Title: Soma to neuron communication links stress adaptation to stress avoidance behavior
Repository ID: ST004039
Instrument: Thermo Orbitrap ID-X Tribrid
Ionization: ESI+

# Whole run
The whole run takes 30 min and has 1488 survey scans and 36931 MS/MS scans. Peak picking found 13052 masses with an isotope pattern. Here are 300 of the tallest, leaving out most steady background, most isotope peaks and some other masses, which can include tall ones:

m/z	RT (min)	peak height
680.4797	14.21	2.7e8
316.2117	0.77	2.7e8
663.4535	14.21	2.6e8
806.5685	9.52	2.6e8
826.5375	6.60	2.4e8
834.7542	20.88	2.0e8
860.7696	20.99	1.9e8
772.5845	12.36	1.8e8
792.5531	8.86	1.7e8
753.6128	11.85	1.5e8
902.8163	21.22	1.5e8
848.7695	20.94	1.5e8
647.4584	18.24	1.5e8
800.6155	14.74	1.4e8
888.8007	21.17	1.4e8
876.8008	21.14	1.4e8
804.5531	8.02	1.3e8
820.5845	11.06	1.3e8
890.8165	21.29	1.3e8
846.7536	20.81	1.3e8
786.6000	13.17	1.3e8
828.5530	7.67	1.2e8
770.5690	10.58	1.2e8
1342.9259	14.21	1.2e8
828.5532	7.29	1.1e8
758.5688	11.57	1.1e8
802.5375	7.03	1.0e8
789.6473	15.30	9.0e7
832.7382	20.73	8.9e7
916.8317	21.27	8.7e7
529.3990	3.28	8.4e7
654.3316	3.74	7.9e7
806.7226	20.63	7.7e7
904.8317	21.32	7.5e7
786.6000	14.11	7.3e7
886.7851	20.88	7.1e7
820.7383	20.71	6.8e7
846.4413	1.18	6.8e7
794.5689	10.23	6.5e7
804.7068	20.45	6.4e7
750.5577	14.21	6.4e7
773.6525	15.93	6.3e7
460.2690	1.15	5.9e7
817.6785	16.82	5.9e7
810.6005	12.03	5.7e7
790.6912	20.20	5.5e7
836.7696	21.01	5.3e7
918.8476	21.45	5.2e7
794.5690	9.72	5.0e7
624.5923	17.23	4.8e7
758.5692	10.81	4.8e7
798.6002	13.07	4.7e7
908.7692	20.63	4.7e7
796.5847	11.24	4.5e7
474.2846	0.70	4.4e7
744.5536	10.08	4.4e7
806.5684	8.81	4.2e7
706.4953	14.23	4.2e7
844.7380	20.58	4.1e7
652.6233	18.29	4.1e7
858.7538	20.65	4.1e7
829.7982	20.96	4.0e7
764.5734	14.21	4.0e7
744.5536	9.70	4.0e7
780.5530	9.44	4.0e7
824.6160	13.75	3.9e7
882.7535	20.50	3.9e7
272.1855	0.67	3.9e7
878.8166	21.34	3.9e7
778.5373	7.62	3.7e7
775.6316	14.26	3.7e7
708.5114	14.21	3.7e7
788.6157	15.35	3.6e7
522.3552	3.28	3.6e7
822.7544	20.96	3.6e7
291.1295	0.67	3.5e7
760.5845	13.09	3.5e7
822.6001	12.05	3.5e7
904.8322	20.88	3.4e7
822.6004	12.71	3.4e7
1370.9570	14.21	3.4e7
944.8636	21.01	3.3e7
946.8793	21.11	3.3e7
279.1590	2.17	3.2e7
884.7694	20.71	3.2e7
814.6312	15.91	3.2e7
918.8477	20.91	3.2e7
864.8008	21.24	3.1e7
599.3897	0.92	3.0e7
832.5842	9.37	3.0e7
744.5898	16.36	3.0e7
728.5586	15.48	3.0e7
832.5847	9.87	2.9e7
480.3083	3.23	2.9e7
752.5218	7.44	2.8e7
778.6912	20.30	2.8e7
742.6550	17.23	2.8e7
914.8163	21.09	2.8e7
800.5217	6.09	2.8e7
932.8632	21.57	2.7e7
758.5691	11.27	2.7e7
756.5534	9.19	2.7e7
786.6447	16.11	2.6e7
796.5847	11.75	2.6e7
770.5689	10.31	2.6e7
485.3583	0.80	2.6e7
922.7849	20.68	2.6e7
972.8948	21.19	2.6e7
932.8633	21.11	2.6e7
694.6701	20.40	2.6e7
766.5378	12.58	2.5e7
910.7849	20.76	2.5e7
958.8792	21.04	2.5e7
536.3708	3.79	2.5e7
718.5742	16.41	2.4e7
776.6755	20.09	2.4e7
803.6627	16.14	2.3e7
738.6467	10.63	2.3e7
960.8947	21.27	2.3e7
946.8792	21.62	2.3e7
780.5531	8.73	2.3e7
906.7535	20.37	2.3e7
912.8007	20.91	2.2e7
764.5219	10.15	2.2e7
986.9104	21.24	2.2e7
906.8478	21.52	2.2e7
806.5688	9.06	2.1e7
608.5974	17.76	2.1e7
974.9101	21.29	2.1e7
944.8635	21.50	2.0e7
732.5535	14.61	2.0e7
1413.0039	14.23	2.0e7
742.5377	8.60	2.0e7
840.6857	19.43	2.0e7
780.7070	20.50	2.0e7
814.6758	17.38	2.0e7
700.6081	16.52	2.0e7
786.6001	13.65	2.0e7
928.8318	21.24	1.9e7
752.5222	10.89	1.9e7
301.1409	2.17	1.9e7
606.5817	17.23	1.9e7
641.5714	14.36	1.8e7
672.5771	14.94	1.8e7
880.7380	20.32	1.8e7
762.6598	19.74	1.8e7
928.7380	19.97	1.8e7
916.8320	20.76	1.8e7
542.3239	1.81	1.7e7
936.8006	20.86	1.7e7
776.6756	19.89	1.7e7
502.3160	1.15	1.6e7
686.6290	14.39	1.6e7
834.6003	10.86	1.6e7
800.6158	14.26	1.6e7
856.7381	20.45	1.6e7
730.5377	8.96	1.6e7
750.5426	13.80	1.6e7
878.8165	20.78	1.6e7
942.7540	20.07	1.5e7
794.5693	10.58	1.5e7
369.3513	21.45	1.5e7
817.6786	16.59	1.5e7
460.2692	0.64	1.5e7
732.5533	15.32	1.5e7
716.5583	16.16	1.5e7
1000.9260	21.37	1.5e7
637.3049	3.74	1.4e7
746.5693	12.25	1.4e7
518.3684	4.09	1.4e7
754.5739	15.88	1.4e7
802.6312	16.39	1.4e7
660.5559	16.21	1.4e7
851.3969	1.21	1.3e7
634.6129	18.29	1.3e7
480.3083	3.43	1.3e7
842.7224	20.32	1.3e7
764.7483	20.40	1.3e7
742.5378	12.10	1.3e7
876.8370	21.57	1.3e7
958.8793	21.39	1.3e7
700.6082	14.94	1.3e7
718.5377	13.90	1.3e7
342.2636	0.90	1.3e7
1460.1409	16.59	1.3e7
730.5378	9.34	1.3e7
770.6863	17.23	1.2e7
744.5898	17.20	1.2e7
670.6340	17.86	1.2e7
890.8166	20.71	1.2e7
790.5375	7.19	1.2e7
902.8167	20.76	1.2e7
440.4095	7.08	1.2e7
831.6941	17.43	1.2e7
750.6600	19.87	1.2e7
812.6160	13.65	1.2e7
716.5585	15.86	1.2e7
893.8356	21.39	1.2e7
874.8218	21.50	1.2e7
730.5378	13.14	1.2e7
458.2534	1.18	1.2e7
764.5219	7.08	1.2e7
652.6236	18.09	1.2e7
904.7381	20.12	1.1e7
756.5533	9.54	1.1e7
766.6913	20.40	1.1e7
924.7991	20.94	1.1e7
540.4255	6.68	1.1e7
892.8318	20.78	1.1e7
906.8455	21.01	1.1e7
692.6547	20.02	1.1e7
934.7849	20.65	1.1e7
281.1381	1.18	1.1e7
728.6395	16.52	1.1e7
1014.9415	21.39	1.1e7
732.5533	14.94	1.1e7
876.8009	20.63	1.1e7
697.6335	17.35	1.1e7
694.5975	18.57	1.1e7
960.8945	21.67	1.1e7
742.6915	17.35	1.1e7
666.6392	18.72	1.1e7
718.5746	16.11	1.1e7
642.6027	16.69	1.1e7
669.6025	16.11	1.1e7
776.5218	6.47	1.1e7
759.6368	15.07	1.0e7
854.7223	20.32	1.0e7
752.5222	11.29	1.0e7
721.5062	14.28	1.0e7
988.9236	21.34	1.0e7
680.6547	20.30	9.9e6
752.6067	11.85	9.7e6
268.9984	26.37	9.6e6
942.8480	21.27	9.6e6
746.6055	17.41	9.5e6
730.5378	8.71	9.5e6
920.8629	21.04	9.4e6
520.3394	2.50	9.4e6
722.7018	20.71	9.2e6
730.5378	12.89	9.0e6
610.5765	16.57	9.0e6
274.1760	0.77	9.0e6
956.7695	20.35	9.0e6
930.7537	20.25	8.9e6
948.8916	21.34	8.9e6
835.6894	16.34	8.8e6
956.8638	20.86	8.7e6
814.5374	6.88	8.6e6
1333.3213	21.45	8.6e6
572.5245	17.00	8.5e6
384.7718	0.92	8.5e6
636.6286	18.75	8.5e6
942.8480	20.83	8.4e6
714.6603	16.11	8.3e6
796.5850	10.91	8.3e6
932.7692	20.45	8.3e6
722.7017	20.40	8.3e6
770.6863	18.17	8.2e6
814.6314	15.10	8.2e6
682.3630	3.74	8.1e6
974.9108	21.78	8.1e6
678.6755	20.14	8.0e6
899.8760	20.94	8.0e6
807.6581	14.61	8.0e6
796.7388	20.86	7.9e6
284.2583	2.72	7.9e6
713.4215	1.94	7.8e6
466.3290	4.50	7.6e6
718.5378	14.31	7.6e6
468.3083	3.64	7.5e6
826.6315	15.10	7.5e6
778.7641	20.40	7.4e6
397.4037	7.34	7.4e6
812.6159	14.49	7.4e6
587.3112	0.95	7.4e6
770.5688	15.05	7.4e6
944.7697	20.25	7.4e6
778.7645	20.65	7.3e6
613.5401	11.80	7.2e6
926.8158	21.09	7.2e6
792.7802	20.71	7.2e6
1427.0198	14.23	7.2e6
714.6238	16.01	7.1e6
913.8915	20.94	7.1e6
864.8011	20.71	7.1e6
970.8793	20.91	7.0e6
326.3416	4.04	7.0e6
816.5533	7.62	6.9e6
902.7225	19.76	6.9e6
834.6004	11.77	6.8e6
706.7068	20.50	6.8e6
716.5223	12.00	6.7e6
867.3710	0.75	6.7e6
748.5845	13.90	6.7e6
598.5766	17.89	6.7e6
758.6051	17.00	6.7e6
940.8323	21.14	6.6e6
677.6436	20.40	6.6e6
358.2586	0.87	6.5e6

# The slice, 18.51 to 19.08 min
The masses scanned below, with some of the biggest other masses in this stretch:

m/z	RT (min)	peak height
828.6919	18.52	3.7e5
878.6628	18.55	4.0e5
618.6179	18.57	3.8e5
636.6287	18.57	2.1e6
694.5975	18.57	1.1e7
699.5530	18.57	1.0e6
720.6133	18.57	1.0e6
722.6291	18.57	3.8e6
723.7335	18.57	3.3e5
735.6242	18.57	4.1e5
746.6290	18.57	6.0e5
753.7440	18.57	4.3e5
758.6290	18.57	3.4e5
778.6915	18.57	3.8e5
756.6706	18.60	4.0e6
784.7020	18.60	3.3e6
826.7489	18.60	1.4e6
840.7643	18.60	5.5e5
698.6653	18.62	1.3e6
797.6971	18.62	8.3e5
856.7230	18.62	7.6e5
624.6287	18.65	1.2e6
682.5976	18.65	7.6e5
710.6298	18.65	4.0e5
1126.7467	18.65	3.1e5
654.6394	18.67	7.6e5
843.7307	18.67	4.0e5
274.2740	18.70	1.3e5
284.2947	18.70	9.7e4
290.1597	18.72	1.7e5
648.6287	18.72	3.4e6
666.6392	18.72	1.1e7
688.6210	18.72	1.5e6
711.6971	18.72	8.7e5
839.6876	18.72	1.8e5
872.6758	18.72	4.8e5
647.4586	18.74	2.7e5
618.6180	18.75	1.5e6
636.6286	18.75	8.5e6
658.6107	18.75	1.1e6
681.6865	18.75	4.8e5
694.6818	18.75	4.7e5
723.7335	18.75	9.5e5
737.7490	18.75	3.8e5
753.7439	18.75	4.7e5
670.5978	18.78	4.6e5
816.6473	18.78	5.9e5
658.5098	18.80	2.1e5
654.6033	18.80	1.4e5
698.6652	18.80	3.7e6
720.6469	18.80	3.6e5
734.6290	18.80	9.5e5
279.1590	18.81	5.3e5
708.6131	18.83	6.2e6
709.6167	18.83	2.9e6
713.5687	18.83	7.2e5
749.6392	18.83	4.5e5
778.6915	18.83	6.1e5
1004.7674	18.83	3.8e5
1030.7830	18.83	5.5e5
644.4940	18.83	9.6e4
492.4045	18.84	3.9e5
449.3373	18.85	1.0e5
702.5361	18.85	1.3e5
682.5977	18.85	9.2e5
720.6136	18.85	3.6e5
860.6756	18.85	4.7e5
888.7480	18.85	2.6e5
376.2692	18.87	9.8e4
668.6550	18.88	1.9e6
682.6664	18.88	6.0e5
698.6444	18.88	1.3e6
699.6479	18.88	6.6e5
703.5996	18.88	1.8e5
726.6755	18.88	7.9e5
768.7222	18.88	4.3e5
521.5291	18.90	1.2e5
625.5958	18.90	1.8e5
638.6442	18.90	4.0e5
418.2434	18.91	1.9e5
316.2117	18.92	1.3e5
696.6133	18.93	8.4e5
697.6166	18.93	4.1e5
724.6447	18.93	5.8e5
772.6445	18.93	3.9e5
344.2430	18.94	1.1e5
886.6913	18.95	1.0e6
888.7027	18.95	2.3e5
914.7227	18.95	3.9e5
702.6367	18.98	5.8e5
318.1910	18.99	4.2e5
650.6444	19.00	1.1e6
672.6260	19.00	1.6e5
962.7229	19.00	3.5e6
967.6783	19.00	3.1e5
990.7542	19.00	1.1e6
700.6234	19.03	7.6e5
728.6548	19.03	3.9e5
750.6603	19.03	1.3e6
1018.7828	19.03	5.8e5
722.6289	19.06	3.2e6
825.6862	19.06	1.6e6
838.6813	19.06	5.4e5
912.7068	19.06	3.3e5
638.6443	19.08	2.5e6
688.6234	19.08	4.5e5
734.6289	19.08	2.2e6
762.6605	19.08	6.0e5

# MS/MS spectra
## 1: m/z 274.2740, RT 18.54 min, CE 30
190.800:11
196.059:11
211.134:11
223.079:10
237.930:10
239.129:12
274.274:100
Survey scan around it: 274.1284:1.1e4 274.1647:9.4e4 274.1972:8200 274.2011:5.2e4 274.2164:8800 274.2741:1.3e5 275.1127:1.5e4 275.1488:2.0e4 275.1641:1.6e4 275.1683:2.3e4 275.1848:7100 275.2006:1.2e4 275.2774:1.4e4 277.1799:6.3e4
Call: Tentative composition C16H36NO2+. The spectrum may be mixed.

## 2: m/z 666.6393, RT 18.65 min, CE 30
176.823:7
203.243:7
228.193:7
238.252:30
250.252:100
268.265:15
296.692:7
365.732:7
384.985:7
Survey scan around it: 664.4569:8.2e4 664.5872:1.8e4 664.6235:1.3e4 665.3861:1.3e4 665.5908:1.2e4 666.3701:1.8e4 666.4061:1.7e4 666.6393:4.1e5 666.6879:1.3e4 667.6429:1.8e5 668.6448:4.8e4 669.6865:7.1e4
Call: Probably Cer 42:1;O3, C42H83NO4, as [M+H]+. This scan alone may not settle the call. (p = 0.80).
Assigned peaks: 250.252 C17H32N+; 238.252 C16H32N+

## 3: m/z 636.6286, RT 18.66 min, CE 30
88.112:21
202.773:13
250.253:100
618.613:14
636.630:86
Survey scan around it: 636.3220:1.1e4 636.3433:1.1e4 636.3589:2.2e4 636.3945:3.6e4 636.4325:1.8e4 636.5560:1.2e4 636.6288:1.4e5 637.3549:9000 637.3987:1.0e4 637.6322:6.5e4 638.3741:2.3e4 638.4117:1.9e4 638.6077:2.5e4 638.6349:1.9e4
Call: C41H82NO3+; most likely C41H81NO3 as [M+H]+. No structure assigned. (p = 0.93).
Assigned peaks: 636.630 C41H82NO3+ precursor; 250.253 C17H32N+; 88.112 C5H14N+

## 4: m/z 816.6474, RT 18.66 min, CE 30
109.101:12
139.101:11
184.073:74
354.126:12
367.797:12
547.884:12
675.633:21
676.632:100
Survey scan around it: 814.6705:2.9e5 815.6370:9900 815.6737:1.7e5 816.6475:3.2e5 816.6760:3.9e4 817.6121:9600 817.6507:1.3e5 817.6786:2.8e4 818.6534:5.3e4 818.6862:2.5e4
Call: Tentative composition C46H91NO8P+.

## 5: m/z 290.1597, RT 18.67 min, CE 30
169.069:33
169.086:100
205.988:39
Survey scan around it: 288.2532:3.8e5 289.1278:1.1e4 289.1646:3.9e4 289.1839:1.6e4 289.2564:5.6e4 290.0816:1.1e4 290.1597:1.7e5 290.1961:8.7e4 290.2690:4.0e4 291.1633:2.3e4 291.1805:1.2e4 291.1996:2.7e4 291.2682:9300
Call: Tentative composition C13H24NO6+. (p = 0.87).
Assigned peaks: 169.086 C9H13O3+

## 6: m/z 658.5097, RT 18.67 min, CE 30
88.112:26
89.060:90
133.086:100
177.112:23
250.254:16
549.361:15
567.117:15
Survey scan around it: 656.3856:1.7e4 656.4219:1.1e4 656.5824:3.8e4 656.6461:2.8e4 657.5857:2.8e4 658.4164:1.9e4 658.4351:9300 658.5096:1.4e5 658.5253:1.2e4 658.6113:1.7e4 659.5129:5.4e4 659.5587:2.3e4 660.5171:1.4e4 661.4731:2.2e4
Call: Tentative composition C33H72NO11+. (p = 0.63). Likely class: Organooxygen compounds.
Assigned peaks: 177.112 C8H17O4+; 133.086 C6H13O3+; 89.060 C4H9O2+

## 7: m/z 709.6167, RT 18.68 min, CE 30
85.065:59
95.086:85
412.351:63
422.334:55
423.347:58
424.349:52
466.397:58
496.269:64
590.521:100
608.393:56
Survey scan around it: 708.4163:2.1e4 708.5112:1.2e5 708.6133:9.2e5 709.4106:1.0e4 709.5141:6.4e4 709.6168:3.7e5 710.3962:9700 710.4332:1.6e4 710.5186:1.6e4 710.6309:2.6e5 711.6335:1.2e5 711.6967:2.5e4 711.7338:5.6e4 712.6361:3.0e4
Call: The ion is C43H82NO6+. What was isolated is the M+1 isotope of that ion.

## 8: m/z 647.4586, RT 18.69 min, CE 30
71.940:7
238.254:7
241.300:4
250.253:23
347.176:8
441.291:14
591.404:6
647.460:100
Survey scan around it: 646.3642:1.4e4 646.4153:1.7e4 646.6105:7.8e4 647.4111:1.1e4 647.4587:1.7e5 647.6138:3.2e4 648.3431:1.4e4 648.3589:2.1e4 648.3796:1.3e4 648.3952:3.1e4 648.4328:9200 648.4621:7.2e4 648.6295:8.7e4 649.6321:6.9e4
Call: C42H64O3P+; most likely C42H63O3P as [M+H]+. No structure assigned.

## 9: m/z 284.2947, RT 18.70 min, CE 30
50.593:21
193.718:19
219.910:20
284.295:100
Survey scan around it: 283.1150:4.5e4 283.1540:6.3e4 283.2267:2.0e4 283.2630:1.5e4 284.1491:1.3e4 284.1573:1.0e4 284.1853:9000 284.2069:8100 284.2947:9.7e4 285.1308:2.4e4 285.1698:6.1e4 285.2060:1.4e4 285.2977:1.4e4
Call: Tentative composition C18H38NO+. This scan alone may not settle the call.

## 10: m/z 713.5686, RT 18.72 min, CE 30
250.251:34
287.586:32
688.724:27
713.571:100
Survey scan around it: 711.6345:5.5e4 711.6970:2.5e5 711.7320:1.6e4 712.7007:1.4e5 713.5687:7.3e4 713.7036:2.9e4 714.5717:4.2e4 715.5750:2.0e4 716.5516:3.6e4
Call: The ion is C43H78NaO6+. This scan alone may not settle the call.

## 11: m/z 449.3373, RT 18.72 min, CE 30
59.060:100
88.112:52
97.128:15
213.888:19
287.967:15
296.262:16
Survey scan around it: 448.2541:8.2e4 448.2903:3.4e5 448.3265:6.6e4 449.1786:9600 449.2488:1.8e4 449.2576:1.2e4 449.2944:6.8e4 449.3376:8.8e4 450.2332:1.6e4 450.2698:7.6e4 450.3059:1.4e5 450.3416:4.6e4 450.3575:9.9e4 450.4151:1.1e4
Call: Tentative composition C26H45N2O4+. This scan alone may not settle the call. (p = 0.83) The spectrum may be mixed.
Assigned peaks: 88.112 C5H14N+; 59.060 C2H7N2+

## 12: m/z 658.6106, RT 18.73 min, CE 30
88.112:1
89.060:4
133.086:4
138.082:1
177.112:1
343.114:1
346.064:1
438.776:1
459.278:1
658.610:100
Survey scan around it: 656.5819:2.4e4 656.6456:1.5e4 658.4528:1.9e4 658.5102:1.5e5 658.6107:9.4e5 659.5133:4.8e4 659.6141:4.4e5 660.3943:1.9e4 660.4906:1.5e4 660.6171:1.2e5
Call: Elutes with scan 3, and the two masses fit one molecule, C41H81NO3, as [M+H]+ there and [M+Na]+ here. Tentatively the lipid Cer 41:1;O2 (C41H81NO3, [M+Na]+). (p = 0.56).
Assigned peaks: 658.610 C41H81NNaO3+ precursor; 88.112 C5H14N+

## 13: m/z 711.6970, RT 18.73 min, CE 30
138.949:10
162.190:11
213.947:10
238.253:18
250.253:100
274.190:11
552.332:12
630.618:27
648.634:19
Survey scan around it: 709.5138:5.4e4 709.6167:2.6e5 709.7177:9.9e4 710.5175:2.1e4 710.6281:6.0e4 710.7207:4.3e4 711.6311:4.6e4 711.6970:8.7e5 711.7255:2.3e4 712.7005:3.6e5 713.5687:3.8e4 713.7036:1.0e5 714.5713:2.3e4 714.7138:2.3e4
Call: C44H91N2O4+; most likely C44H87NO4 as [M+NH4]+. No structure assigned. (p = 0.83). Likely class: Sphingolipids.
Assigned peaks: 630.618 C42H80NO2+; 250.253 C17H32N+

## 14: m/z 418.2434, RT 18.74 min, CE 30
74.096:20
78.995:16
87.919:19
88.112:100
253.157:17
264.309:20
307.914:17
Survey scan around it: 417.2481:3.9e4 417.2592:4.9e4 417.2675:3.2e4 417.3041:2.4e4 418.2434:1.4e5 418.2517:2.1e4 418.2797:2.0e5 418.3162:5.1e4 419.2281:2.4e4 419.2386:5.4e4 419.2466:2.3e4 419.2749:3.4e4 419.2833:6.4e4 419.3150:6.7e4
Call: Low-mass fragments fit 88.112 C5H14N+, 74.096 C4H12N+. No formula scored well. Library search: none. The spectrum may be mixed.

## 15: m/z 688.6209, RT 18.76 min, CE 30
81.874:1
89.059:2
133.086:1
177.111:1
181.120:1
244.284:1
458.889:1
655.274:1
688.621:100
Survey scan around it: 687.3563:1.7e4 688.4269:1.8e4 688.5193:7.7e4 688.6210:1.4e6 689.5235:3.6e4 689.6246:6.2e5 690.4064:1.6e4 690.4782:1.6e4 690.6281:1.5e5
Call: Comes out with scan 2, and together they fit one molecule, C42H83NO4, as [M+H]+ there and [M+Na]+ here. Tentatively the lipid Cer 42:1;O3 (C42H83NO4, [M+Na]+). (p = 0.58).
Assigned peaks: 688.621 C42H83NNaO4+ precursor; 181.120 C9H18NaO2+

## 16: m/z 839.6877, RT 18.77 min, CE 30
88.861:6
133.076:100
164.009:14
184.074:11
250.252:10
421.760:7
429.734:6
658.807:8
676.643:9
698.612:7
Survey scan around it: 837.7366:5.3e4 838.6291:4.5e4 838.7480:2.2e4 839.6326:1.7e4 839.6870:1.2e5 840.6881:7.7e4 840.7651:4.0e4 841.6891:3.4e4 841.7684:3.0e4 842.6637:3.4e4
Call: Tentative composition C52H91N2O6+. Another ion of the same compound would help confirm this. (p = 0.58).
Assigned peaks: 250.252 C17H32N+; 133.076 C8H9N2+

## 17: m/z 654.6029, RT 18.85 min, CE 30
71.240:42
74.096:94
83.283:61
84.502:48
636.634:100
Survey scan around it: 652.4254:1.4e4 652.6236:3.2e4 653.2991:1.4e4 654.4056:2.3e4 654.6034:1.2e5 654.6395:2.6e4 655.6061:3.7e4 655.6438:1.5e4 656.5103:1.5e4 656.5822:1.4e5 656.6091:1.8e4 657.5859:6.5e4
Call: Tentative composition C40H80NO5+. This scan alone may not settle the call. Much of the strong signal is not assigned to this ion.

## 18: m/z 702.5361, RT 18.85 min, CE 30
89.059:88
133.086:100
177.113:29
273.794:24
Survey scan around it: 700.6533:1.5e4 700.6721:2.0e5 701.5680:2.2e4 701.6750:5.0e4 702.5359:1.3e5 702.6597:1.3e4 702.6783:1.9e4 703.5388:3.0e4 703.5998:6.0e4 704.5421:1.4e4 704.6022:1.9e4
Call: C35H76NO12+; most likely C35H72O12 as [M+NH4]+. No structure assigned. (p = 0.81). Likely class: Organooxygen compounds.
Candidates for C35H72O12 [M+NH4]+, with the chance of each: CCCCCCCCCCCCCOCCOCCOCCOCCOCCOCCOCCOCCOCCOCCOCCO: 0.49; CC(C)CCCCCCCCCCOCCOCCOCCOCCOCCOCCOCCOCCOCCOCCOCCO: 0.03; something else: 0.48
Assigned peaks: 133.086 C6H13O3+; 89.059 C4H9O2+

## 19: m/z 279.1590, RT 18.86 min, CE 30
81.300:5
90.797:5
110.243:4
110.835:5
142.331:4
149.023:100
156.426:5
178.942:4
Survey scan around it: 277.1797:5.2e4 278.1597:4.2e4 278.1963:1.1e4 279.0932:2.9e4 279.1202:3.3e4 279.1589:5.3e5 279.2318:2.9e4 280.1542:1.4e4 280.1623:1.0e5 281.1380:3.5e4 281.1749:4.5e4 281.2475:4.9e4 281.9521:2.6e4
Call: The ion is C16H23O4+. (p = 0.98). Likely class: Benzene and substituted derivatives. This scan alone may not settle the call.
Candidates for C16H22O4 [M+H]+, with the chance of each: Dibutyl phthalate, CCCCOC(=O)c1ccccc1C(=O)OCCCC: 0.29; Diisobutyl phthalate, CC(C)COC(=O)c1ccccc1C(=O)OCC(C)C: 0.06; Octyl hydrogen phthalate, CCCCCCCCOC(=O)c1ccccc1C(=O)O: 0.05; something else: 0.60
Assigned peaks: 149.023 C8H5O3+

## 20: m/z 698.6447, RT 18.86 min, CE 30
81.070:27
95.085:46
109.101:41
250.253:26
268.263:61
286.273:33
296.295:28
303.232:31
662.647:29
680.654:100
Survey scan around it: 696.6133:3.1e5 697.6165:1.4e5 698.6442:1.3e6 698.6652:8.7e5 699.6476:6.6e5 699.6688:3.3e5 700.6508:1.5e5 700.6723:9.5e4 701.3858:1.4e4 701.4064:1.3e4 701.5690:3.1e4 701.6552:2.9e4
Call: Low-mass fragments fit 109.101 C8H13+, 95.085 C7H11+, 81.070 C6H9+. No formula scored well. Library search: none.

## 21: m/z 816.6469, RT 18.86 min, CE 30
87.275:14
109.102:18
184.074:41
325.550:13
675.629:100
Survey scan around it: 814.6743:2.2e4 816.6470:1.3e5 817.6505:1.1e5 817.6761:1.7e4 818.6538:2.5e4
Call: Tentative composition C46H91NO8P+. This scan alone may not settle the call. (p = 0.74).
Assigned peaks: 184.074 C5H15NO4P+; 109.102 C8H13+

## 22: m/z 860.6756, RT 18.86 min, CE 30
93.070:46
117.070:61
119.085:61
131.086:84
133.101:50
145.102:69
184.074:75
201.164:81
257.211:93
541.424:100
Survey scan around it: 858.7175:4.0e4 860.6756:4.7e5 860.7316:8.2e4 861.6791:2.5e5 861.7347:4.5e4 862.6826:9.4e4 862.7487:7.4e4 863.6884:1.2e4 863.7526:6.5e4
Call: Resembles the [M+NH4]+ spectrum of TG 56:10 (m/z 916.7389); the precursor differs by -C4H8. That gives C55H86O6 ([M+NH4]+). Probably C4H8 fewer (shorter chain); the site is not known. The link is tentative.
Assigned peaks: 541.424 C35H57O4+; 257.211 C15H29O3+; 201.164 C15H21+; 145.102 C11H13+; 133.101 C10H13+; 131.086 C10H11+; 119.085 C9H11+; 117.070 C9H9+; 93.070 C7H9+

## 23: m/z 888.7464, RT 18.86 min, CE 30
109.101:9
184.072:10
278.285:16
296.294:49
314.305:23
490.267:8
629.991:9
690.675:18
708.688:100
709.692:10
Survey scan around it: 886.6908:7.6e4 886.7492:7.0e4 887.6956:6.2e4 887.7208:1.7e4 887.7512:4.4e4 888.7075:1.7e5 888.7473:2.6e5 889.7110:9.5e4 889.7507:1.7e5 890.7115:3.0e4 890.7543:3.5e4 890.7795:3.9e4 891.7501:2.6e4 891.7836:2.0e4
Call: The ion is C51H102NO10+.

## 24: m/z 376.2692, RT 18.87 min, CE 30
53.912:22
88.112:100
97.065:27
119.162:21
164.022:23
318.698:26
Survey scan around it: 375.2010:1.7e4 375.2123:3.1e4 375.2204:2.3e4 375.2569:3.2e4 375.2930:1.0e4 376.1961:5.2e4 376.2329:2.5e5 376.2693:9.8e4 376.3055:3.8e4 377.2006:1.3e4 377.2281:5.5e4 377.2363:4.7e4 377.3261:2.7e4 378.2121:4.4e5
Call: Tentative composition C19H38NO6+. This scan alone may not settle the call. (p = 0.88) The spectrum may be mixed.
Assigned peaks: 97.065 C6H9O+; 88.112 C5H14N+

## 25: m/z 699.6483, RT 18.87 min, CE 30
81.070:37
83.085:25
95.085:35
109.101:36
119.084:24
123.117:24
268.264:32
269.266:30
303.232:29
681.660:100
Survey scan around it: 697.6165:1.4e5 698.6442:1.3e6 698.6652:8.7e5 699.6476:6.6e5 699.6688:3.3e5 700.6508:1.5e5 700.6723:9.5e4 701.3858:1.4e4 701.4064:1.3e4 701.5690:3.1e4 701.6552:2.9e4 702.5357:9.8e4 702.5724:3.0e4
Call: Low-mass fragments fit 123.117 C9H15+, 109.101 C8H13+, 95.085 C7H11+, 83.085 C6H11+, 81.070 C6H9+. No formula scored well. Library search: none.

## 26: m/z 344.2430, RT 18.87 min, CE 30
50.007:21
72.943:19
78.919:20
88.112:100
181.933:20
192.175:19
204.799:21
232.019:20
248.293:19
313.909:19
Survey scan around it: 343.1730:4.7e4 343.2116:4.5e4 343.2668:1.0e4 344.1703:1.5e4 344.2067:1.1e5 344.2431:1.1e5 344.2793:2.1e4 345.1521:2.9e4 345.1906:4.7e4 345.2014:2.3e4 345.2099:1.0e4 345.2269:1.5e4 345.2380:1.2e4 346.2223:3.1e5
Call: Tentative composition C18H34NO5+. Much of the strong signal is not assigned to this ion. The spectrum may be mixed.

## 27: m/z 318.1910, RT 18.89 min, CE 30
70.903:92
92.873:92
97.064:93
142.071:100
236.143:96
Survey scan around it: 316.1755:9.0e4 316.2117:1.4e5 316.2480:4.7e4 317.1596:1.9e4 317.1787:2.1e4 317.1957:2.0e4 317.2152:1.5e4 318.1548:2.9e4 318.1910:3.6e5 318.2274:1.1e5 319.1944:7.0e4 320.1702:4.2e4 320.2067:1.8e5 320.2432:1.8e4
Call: Tentative composition C15H28NO6+. This scan alone may not settle the call.

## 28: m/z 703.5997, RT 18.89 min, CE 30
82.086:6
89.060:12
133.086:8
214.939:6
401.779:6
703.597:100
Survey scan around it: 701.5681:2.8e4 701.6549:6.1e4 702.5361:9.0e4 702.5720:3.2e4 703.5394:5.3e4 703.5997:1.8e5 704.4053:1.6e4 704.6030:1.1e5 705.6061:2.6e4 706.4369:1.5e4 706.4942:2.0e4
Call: Tentative composition C43H84KO4+. Another ion of the same compound would help confirm this. (p = 0.78)

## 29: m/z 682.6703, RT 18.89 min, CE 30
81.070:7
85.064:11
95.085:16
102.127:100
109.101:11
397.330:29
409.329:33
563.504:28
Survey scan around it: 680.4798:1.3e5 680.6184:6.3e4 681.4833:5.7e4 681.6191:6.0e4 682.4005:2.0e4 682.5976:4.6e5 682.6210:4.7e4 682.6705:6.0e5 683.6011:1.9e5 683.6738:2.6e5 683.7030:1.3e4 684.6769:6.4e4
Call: Tentative composition C43H88NO4+. (p = 0.79).
Assigned peaks: 109.101 C8H13+; 95.085 C7H11+; 85.064 C5H9O+; 81.070 C6H9+

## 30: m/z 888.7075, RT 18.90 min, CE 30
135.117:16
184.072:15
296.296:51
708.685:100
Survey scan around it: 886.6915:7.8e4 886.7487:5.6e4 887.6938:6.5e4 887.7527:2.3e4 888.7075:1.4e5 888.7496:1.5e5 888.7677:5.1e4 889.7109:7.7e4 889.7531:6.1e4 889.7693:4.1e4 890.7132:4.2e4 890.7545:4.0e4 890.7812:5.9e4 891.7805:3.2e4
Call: Tentative composition C57H94NO6+. This scan alone may not settle the call. The spectrum may be mixed.

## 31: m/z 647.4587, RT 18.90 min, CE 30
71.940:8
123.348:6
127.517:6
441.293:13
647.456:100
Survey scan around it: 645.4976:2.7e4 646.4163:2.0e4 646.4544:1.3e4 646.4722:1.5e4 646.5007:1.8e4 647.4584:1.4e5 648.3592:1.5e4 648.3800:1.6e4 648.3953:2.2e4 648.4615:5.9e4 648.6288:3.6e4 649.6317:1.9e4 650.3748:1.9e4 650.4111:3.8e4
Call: Tentative composition C42H64O3P+. This scan alone may not settle the call.

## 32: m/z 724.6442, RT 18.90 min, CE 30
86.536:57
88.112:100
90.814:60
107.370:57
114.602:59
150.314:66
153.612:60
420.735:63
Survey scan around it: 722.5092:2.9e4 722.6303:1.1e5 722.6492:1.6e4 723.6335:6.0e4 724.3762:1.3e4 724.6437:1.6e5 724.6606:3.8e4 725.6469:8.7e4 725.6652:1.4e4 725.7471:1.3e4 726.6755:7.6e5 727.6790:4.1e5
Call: Tentative composition C44H86NO6+. This scan alone may not settle the call. Much of the strong signal is not assigned to this ion.

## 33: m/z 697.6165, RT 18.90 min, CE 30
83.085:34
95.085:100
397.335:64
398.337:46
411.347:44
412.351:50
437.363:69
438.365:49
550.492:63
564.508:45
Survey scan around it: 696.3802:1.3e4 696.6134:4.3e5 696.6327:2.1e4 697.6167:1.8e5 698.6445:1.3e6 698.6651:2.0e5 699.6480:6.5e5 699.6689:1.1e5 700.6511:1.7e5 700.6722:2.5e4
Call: Tentative composition C42H82NO6+. What was isolated is the M+1 isotope of that ion.

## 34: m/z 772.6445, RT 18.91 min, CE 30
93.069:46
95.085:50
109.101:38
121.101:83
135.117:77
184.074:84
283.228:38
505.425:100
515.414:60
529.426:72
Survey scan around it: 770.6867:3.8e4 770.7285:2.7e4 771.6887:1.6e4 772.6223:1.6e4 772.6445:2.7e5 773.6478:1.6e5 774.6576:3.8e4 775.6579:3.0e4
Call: Low-mass fragments fit 121.101 C9H13+, 95.085 C7H11+, 93.069 C7H9+. No formula scored well. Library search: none.

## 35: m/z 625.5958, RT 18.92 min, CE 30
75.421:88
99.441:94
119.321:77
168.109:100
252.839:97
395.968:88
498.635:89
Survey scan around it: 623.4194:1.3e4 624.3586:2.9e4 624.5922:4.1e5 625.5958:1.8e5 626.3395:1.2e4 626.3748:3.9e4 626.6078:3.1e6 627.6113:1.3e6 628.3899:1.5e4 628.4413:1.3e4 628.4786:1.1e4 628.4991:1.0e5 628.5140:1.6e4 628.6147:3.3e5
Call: Tentative composition C39H78NO4+. What was isolated is the M+1 isotope of that ion.

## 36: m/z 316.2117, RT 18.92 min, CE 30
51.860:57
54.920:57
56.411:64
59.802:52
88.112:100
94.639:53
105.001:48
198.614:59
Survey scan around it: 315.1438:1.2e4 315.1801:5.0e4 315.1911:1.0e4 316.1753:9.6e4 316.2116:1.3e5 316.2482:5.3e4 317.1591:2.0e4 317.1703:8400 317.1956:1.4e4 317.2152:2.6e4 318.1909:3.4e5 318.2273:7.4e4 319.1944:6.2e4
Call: Tentative composition C16H30NO5+. This scan alone may not settle the call. Much of the strong signal is not assigned to this ion. The spectrum may be mixed.

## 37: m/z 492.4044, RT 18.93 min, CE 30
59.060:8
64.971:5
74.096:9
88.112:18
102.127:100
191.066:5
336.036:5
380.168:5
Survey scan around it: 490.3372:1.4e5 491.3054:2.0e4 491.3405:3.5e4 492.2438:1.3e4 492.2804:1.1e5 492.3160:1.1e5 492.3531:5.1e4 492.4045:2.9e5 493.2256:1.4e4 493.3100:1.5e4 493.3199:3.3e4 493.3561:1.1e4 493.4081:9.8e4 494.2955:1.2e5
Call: Tentative composition C30H54NO4+. (p = 0.65).
Assigned peaks: 102.127 C6H16N+; 88.112 C5H14N+; 74.096 C4H12N+

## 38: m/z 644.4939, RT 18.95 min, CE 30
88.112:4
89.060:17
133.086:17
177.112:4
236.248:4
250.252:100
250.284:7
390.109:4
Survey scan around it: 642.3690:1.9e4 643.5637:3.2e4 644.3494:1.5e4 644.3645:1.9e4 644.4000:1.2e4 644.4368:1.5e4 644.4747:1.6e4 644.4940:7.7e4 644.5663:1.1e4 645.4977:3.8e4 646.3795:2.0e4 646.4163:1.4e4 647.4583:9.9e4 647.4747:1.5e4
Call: Tentative composition C32H70NO11+. (p = 0.83) Likely class: Organooxygen compounds. This scan alone may not settle the call. The spectrum may be mixed.
Assigned peaks: 250.252 C17H32N+; 133.086 C6H13O3+; 89.060 C4H9O2+

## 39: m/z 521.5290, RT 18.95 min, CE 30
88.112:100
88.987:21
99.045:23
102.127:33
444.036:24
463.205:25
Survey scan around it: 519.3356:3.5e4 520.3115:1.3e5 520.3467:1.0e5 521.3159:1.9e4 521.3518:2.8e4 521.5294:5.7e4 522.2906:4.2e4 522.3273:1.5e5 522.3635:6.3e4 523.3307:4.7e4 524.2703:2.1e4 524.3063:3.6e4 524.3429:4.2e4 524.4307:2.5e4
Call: Low-mass fragments fit 102.127 C6H16N+, 88.112 C5H14N+. No formula scored well. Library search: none. The spectrum may be mixed.

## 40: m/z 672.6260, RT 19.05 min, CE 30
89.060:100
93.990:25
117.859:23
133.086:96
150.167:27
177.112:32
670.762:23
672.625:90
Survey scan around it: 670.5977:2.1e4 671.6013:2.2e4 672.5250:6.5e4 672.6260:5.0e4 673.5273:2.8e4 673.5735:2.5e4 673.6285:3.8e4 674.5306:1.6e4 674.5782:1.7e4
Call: Tentatively the lipid Cer 42:1;O2 (C42H83NO3, [M+Na]+). Another ion of the same compound would help confirm this. (p = 0.64) The spectrum may be mixed.
Assigned peaks: 672.625 C42H83NNaO3+ precursor; 93.990 C2HNNaO2+

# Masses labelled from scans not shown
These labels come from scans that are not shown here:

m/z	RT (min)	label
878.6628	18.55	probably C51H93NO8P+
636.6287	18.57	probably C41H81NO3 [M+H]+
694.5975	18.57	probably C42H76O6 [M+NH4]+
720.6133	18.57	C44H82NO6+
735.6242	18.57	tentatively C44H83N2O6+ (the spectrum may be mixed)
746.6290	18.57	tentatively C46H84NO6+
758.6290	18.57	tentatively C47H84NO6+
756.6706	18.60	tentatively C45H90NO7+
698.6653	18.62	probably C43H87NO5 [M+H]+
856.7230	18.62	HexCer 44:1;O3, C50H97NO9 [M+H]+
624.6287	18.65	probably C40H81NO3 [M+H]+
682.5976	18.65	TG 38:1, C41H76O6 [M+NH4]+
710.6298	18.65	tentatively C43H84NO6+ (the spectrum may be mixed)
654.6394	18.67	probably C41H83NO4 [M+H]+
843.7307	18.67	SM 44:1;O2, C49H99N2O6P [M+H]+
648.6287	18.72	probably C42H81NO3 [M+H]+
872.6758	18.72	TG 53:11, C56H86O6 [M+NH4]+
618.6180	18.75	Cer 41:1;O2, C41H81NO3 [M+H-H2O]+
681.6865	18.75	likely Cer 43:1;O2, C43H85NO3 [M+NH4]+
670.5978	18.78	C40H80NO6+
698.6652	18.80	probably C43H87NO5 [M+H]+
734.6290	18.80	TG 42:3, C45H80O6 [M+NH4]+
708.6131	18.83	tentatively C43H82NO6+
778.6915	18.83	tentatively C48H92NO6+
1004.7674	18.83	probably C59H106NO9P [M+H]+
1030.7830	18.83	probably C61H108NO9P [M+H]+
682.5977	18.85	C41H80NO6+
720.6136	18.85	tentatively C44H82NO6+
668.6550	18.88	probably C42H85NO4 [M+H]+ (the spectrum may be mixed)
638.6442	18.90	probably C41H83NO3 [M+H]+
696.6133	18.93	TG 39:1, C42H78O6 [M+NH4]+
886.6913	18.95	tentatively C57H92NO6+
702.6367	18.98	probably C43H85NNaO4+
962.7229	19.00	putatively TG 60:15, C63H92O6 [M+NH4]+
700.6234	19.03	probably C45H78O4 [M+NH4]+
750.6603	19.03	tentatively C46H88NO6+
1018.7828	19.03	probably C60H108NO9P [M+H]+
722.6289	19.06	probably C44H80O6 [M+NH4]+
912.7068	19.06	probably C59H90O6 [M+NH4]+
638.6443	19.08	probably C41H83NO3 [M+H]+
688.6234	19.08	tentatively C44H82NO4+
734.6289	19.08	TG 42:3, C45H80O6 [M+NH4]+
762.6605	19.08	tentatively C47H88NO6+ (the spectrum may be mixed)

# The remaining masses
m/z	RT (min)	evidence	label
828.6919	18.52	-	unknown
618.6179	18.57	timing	probably [M+H-H2O]+ of the molecule that gives 636.6287 (C41H81NO3)
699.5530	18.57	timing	probably [M+Na]+ of the molecule that gives 694.5975 (C42H76O6)
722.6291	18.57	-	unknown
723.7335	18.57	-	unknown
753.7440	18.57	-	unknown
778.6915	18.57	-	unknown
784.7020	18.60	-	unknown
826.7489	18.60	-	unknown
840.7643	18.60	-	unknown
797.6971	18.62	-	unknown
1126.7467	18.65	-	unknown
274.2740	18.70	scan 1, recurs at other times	tentatively C16H36NO2+ (the spectrum may be mixed) (perhaps background, or a peak's tail)
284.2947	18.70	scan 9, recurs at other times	tentatively C18H38NO+ (perhaps background, or a peak's tail)
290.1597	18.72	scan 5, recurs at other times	tentatively C13H24NO6+ (perhaps background, or a peak's tail)
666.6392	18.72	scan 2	likely Cer 42:1;O3, C42H83NO4 [M+H]+
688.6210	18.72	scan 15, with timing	probably [M+Na]+ of the molecule that gives 666.6392 (likely Cer 42:1;O3)
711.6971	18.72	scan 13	probably C44H87NO4 [M+NH4]+
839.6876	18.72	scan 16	tentatively C52H91N2O6+
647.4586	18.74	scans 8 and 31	probably C42H63O3P [M+H]+
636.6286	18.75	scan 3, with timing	probably [M+H]+ of the molecule that gives 618.6180 (Cer 41:1;O2)
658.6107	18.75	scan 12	tentatively Cer 41:1;O2, C41H81NO3 [M+Na]+
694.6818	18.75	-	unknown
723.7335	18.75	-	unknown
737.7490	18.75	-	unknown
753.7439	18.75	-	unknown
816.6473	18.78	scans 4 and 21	tentatively C46H91NO8P+
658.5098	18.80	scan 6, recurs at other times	tentatively C33H72NO11+ (perhaps background, or a peak's tail)
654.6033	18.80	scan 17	tentatively C40H80NO5+ (the spectrum may be mixed)
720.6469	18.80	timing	probably [M+Na]+ of the molecule that gives 698.6652 (C43H87NO5)
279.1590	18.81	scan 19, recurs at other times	probably C16H23O4+ (perhaps background, or a peak's tail)
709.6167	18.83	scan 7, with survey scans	probably an isotope peak of 708.6131
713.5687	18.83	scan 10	probably C43H78NaO6+
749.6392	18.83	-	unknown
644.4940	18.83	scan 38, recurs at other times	tentatively C32H70NO11+ (the spectrum may be mixed) (perhaps background, or a peak's tail)
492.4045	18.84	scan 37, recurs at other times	tentatively C30H54NO4+ (perhaps background, or a peak's tail)
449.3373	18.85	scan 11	tentatively C26H45N2O4+ (the spectrum may be mixed)
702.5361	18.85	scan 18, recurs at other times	probably C35H72O12 [M+NH4]+ (perhaps background, or a peak's tail)
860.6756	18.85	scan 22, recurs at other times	probably C55H86O6 [M+NH4]+ (perhaps background, or a peak's tail)
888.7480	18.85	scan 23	probably C51H102NO10+
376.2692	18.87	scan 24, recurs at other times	tentatively C19H38NO6+ (the spectrum may be mixed) (perhaps background, or a peak's tail)
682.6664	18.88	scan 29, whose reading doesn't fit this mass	unknown
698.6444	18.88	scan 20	unknown
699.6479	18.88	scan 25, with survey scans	probably an isotope peak of 698.6444
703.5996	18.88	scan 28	tentatively C43H84KO4+
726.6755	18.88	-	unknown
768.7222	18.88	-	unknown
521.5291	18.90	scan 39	unknown
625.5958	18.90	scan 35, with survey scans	probably an isotope peak of 624.5923
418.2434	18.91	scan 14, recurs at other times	unknown (perhaps background, or a peak's tail)
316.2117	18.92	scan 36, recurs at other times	tentatively C16H30NO5+ (the spectrum may be mixed) (perhaps background, or a peak's tail)
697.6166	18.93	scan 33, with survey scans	probably an isotope peak of 696.6133
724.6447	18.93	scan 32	tentatively C44H86NO6+ (the spectrum may be mixed)
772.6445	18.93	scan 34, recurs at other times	unknown (perhaps background, or a peak's tail)
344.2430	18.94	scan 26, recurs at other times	tentatively C18H34NO5+ (the spectrum may be mixed) (perhaps background, or a peak's tail)
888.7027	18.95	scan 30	tentatively C57H94NO6+ (the spectrum may be mixed)
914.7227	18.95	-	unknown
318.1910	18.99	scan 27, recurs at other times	tentatively C15H28NO6+ (perhaps background, or a peak's tail)
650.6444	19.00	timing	probably [M+H]+ of the molecule that gives 672.6260 (tentatively Cer 42:1;O2)
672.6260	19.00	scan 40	tentatively Cer 42:1;O2, C42H83NO3 [M+Na]+ (the spectrum may be mixed)
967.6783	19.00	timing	probably [M+Na]+ of the molecule that gives 962.7229 (putatively TG 60:15)
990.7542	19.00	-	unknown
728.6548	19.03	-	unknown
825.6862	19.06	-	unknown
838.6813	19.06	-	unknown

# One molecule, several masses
- At 18.57 min, 2 masses probably come from one molecule, C42H76O6: 694.5975 [M+NH4]+ and 699.5530 [M+Na]+.
- At 18.57 min, 2 masses probably come from one molecule, C41H81NO3: 636.6287 [M+H]+ and 618.6179 [M+H-H2O]+.
- At 18.72 min, 2 masses probably come from one molecule, likely Cer 42:1;O3 (C42H83NO4): 666.6392 [M+H]+ and 688.6210 [M+Na]+.
- At 18.75 min, 2 masses probably come from one molecule, Cer 41:1;O2 (C41H81NO3): 618.6180 [M+H-H2O]+ and 636.6286 [M+H]+.
- At 18.80 min, 2 masses probably come from one molecule, C43H87NO5: 698.6652 [M+H]+ and 720.6469 [M+Na]+.
- At 19.00 min, 2 masses probably come from one molecule, putatively TG 60:15 (C63H92O6): 962.7229 [M+NH4]+ and 967.6783 [M+Na]+.
- At 19.00 min, 2 masses probably come from one molecule, tentatively Cer 42:1;O2 (C42H83NO3): 672.6260 [M+Na]+ and 650.6444 [M+H]+.